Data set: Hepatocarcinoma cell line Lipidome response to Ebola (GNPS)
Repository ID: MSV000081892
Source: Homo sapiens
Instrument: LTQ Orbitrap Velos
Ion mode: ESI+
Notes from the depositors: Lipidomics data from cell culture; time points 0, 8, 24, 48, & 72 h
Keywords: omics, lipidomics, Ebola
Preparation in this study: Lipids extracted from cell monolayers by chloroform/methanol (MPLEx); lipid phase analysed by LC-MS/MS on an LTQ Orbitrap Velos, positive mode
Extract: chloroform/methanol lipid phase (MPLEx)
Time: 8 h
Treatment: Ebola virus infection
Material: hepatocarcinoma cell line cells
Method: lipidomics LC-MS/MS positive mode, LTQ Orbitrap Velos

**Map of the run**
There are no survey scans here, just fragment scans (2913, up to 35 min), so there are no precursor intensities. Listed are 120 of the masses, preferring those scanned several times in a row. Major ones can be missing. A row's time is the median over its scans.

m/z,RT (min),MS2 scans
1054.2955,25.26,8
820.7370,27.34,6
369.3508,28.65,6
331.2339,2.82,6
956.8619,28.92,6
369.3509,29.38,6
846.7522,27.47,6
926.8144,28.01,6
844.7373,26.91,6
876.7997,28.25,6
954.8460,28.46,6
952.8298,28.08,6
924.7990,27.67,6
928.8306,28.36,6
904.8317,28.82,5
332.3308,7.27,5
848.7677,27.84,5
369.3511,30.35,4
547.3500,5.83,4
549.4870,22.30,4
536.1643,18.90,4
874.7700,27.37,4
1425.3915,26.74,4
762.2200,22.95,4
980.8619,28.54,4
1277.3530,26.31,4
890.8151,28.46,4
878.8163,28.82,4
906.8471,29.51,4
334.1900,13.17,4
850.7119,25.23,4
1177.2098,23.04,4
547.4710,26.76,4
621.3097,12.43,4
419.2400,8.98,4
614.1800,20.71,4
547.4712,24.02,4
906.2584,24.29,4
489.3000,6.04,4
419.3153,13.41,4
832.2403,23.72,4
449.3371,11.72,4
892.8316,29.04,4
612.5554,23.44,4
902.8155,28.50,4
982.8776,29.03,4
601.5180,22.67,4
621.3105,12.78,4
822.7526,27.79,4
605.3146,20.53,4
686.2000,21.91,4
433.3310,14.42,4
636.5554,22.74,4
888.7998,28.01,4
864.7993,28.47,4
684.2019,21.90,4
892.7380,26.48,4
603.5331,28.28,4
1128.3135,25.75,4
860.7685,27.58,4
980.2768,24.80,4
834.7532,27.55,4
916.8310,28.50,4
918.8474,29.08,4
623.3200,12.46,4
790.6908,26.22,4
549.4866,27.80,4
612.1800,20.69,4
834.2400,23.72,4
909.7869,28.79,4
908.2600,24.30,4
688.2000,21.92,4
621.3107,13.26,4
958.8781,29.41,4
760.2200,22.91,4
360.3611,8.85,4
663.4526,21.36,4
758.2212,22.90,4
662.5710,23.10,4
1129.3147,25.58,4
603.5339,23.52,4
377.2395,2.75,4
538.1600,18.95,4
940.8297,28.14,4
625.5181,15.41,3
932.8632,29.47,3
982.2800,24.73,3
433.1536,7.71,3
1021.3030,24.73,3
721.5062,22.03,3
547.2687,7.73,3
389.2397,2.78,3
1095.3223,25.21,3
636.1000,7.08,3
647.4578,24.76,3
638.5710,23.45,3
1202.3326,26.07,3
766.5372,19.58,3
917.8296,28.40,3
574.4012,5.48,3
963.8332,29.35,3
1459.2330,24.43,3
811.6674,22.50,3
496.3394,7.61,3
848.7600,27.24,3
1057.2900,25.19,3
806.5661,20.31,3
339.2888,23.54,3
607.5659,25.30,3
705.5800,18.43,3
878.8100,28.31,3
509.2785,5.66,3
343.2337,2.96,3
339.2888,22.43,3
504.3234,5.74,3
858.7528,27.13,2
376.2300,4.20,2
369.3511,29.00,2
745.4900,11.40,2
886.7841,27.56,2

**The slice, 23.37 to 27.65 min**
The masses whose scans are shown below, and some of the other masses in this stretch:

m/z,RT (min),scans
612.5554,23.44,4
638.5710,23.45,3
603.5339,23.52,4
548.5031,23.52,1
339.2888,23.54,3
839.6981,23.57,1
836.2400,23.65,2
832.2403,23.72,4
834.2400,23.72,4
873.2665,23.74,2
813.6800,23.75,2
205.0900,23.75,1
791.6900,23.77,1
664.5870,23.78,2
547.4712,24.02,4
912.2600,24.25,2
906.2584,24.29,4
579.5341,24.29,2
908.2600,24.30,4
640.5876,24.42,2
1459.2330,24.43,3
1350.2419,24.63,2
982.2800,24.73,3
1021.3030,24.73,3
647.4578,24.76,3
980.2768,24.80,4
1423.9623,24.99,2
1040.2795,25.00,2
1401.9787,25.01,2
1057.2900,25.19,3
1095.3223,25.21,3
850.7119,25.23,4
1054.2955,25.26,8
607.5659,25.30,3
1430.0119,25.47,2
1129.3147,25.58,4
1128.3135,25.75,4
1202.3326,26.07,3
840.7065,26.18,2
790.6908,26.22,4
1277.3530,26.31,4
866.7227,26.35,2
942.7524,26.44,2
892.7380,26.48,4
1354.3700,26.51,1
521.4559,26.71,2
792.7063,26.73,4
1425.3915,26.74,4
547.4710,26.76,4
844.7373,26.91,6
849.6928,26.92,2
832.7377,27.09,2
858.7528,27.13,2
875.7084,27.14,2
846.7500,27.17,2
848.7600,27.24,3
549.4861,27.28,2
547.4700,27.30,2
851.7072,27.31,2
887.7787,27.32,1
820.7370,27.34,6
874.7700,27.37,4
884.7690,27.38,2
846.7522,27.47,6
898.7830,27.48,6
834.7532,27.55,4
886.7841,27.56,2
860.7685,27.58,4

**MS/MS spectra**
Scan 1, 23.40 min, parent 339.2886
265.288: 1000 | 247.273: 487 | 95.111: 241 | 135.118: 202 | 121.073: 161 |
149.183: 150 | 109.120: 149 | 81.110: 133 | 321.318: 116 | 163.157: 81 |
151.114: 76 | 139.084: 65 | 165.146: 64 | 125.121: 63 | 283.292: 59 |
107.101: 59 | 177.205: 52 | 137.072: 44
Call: Tentative composition C21H39O3+. Possibly formed in the source. Much of the strong signal is not assigned to this ion.

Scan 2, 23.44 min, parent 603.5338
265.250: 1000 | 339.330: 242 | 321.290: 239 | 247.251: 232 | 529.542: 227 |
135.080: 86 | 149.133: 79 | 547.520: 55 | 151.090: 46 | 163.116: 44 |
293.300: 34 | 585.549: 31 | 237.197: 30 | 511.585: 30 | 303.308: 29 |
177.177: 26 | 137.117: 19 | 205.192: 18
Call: Tentative composition C39H71O4+. Much of the strong signal is not assigned to this ion.

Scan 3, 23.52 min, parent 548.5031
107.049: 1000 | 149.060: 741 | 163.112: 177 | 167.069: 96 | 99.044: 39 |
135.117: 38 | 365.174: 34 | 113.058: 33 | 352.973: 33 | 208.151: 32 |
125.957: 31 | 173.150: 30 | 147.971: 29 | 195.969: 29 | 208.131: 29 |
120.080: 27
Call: [M+NH4]+ of C35H62O3; probably Irganox 1076, CCCCCCCCCCCCCCCCCCOC(=O)CCc1cc(C(C)(C)C)c(O)c(C(C)(C)C)c1 or a near isomer. Confidence 0.80. Likely class: Fatty Acyls.
Peak formulas, by exact mass: m/z 107.049 C7H7O+ | m/z 149.060 C9H9O2+ | m/z 163.112 C11H15O+

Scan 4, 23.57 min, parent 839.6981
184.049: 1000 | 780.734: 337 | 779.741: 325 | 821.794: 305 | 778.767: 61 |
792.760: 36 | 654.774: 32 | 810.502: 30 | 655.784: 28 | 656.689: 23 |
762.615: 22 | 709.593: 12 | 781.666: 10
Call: Tentative composition C49H96N2O6P+. This scan alone may not settle the call.

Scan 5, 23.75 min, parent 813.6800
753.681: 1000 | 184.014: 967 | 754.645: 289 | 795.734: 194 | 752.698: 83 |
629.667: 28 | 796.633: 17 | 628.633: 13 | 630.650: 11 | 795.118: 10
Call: Tentative composition C47H94N2O6P+. This scan alone may not settle the call.

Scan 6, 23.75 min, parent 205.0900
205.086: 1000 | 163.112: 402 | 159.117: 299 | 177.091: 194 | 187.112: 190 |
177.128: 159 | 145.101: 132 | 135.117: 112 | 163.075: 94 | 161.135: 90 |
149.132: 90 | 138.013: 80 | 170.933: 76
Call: No annotation.

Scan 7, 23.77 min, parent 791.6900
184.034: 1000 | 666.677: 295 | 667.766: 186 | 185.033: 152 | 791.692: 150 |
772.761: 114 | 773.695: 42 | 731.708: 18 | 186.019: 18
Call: Tentative composition C45H94N2O6P+. The selected precursor is its M+2 isotope peak.

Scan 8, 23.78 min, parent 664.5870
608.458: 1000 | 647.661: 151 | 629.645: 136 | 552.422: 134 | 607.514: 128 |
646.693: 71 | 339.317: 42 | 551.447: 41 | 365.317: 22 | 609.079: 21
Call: Tentative composition C41H78NO5+. This scan alone may not settle the call. Much of the strong signal is not assigned to this ion.

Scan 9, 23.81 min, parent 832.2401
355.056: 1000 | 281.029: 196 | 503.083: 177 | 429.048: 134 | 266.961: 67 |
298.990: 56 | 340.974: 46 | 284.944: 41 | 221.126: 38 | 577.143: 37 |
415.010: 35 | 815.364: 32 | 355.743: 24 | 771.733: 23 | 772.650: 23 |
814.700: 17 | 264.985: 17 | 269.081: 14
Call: Likely siloxane background ion. This scan alone may not settle the call. Confidence 0.93.

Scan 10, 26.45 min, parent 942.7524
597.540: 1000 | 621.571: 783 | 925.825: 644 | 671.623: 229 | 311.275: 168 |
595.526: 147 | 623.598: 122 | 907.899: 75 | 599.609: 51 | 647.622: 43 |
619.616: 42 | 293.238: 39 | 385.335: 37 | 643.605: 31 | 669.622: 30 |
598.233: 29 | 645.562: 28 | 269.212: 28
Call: Tentative composition C61H100NO6+. Confidence 0.78. Likely class: Glycerolipids.
Peak formulas, by exact mass: m/z 595.526 C44H67+ | m/z 597.540 C44H69+ | m/z 619.616 C45H79+ | m/z 623.598 C40H79O4+ | m/z 671.623 C44H81NO3+•

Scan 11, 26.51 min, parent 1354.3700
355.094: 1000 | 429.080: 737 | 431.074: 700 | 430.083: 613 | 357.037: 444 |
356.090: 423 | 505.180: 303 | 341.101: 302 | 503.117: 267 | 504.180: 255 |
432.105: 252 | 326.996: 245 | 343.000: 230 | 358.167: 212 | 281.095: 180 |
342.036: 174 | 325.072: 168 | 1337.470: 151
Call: Likely siloxane background ion. This scan alone may not settle the call. Confidence 0.93.

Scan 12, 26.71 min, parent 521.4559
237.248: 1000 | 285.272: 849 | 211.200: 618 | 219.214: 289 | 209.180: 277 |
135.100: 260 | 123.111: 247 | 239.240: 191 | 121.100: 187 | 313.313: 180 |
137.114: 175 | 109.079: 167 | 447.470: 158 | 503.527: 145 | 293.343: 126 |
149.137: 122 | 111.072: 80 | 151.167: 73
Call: Tentative composition C33H61O4+. Much of the strong signal is not assigned to this ion.

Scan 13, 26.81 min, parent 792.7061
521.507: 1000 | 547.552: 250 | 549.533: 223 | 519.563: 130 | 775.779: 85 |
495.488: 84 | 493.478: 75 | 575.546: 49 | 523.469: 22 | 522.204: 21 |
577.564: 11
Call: Tentative composition C49H94NO6+. This scan alone may not settle the call. Much of the strong signal is not assigned to this ion.

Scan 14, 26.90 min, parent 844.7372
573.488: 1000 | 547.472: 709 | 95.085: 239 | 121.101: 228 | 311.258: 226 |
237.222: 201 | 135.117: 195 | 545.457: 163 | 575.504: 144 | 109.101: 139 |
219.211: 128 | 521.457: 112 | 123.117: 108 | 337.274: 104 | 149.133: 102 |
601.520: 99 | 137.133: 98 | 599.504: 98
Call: [M+NH4]+ of TG 50:4, C53H94O6 (rule-based lipid annotation).
Peak formulas, by exact mass: m/z 95.085 C7H11+ | m/z 109.101 C8H13+ | m/z 121.101 C9H13+ | m/z 123.117 C9H15+ | m/z 135.117 C10H15+ | m/z 137.133 C10H17+ | m/z 149.133 C11H17+ | m/z 219.211 C16H27+ | m/z 237.222 C16H29O+ | m/z 311.258 C19H35O3+ | m/z 337.274 C21H37O3+ | m/z 521.457 C33H61O4+ | m/z 545.457 C35H61O4+ | m/z 547.472 C35H63O4+ | m/z 573.488 C37H65O4+ | m/z 575.504 C37H67O4+ | m/z 599.504 C39H67O4+ | m/z 601.520 C39H69O4+

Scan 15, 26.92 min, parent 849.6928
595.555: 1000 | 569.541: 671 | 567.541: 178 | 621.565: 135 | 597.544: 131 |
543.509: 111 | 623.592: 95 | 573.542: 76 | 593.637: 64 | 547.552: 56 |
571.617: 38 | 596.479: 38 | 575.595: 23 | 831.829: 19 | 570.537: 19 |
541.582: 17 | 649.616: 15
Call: Appears at about the same time as scan 14, and the two masses fit one molecule, C53H94O6, as [M+NH4]+ there and [M+Na]+ here. That would make the ion C53H94NaO6+.

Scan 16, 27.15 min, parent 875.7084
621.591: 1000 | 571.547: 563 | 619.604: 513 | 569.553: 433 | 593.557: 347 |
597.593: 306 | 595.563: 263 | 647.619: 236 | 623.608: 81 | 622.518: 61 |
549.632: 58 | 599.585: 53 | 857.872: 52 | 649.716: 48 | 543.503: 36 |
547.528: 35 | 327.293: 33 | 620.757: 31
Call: The ion is C55H96NaO6+. This scan alone may not settle the call.

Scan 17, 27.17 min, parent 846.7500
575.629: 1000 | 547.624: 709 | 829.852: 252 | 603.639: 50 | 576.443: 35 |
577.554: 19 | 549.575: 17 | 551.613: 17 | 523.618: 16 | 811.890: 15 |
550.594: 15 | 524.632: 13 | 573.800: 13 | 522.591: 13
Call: Tentative composition C53H100NO6+. This scan alone may not settle the call.

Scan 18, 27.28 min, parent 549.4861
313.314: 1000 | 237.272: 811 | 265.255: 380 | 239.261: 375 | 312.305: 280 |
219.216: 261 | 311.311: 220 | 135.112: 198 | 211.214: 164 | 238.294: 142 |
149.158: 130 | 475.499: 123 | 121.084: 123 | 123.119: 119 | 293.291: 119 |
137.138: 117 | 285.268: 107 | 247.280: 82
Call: Tentative composition C35H65O4+. This scan alone may not settle the call.

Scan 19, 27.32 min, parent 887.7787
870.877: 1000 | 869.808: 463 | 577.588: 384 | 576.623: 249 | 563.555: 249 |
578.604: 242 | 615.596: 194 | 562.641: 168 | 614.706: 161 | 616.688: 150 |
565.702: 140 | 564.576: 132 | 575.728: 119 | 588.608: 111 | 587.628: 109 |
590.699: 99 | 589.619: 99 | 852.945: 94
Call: Tentative composition C55H103N2O6+. This ion alone may not settle the call.

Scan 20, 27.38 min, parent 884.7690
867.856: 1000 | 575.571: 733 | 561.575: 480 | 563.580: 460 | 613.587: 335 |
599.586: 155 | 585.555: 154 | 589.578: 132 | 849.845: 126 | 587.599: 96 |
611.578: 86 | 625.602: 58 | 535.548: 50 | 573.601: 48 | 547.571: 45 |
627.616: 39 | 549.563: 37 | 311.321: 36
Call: Tentative composition C56H102NO6+.

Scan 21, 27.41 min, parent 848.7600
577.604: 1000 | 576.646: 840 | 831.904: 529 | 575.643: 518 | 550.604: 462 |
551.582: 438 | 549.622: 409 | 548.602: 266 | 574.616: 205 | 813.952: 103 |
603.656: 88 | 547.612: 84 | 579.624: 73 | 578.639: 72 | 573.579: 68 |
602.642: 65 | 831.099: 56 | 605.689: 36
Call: Tentative composition C53H100NO6+. The selected precursor is its M+2 isotope peak.

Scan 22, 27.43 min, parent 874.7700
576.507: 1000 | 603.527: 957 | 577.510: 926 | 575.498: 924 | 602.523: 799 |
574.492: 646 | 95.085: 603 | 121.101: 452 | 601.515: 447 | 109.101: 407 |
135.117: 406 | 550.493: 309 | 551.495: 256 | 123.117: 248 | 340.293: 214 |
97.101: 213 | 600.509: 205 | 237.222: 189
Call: Small ions: 135.117 C10H15+, 123.117 C9H15+, 121.101 C9H13+, 109.101 C8H13+, 97.101 C7H13+, 95.085 C7H11+.

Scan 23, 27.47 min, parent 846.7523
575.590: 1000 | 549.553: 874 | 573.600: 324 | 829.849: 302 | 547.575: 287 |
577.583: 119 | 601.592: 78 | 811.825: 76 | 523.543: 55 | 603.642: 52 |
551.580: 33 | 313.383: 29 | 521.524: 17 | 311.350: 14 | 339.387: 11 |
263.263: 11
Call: Tentative composition C53H100NO6+.

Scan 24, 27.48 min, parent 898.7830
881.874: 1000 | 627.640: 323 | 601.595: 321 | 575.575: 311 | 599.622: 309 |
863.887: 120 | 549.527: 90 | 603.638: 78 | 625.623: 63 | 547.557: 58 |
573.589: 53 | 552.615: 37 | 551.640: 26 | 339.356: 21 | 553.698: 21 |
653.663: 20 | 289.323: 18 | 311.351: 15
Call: Tentative composition C57H104NO6+. This scan alone may not settle the call.

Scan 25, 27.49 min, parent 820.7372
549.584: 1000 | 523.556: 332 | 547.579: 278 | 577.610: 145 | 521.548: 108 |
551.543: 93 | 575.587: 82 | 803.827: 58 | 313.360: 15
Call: The ion is C51H98NO6+. This scan alone may not settle the call. Confidence 0.91.

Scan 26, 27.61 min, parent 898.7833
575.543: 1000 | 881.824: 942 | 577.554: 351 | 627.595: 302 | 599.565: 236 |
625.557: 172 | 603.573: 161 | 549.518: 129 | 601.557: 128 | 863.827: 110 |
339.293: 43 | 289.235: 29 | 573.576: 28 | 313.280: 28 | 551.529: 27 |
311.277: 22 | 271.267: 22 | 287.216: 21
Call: The ion is C57H104NO6+. Confidence 0.96. Likely class: Glycerolipids.
Peak formulas, by exact mass: m/z 575.543 C41H69N+• | m/z 577.554 C38H73O3+ | m/z 599.565 C40H73NO2+• | m/z 601.557 C40H73O3+ | m/z 603.573 C40H75O3+ | m/z 625.557 C42H73O3+

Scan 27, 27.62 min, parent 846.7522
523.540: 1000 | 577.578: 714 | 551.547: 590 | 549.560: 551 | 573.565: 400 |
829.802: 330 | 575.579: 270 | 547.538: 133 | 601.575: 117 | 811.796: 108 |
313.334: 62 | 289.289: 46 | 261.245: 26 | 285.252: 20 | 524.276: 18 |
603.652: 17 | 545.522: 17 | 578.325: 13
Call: Tentative composition C53H100NO6+. This scan alone may not settle the call.

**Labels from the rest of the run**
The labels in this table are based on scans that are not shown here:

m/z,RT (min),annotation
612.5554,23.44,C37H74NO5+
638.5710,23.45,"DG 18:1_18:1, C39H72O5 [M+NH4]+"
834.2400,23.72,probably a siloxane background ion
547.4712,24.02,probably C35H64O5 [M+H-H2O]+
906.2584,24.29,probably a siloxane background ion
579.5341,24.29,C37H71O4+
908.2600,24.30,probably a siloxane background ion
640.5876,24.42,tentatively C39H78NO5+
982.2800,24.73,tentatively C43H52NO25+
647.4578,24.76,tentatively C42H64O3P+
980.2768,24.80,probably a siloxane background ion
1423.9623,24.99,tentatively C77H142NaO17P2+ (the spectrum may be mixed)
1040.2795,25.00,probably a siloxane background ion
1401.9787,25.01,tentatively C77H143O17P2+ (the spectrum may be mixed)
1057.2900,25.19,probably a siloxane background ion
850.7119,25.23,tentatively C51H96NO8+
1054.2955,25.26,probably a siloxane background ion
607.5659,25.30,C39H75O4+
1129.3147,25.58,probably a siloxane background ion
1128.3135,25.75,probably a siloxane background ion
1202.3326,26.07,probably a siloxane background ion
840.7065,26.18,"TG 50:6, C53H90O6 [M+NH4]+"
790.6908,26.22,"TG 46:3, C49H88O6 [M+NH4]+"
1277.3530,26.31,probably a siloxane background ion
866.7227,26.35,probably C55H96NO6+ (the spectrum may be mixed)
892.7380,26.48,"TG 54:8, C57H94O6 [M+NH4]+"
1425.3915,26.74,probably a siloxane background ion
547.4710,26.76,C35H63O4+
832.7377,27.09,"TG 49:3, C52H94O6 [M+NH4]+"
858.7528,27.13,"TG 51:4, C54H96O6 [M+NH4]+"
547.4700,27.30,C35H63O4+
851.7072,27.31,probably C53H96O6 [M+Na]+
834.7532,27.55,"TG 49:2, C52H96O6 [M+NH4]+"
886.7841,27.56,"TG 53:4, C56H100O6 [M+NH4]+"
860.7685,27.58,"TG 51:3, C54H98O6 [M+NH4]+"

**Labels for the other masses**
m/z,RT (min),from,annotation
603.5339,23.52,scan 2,tentatively C39H71O4+ (the spectrum may be mixed)
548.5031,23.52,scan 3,"likely Irganox 1076 or an isomer, C35H62O3 [M+NH4]+, usually a lab contaminant"
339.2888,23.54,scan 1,tentatively C21H39O3+ (the spectrum may be mixed)
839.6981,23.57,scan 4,tentatively C49H96N2O6P+
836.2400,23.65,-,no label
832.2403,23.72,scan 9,probably a siloxane background ion
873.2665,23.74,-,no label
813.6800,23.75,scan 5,tentatively C47H94N2O6P+
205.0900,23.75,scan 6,no label
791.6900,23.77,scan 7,perhaps an isotope peak of C45H94N2O6P+
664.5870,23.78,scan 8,tentatively C41H78NO5+ (the spectrum may be mixed)
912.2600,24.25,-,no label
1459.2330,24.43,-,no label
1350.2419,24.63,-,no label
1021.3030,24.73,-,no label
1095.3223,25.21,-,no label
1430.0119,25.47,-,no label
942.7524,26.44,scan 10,tentatively C61H100NO6+
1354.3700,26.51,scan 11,probably a siloxane background ion
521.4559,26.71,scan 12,tentatively C33H61O4+ (the spectrum may be mixed)
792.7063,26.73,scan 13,tentatively C49H94NO6+ (the spectrum may be mixed)
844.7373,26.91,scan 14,"TG 50:4, C53H94O6 [M+NH4]+"
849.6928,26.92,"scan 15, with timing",probably [M+Na]+ of the molecule that gives 844.7373 (TG 50:4)
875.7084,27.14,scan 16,probably C55H96NaO6+
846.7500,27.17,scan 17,tentatively C53H100NO6+
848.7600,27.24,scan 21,perhaps an isotope peak of C53H100NO6+
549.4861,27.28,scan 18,tentatively C35H65O4+
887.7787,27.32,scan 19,tentatively C55H103N2O6+
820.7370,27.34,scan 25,probably C51H98NO6+
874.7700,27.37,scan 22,no label
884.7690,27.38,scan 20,tentatively C56H102NO6+
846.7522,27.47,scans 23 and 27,tentatively C53H100NO6+
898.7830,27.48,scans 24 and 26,tentatively C57H104NO6+

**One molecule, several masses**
- At 26.91 min, 2 masses probably come from one molecule, TG 50:4 (C53H94O6): 844.7373 [M+NH4]+ and 849.6928 [M+Na]+.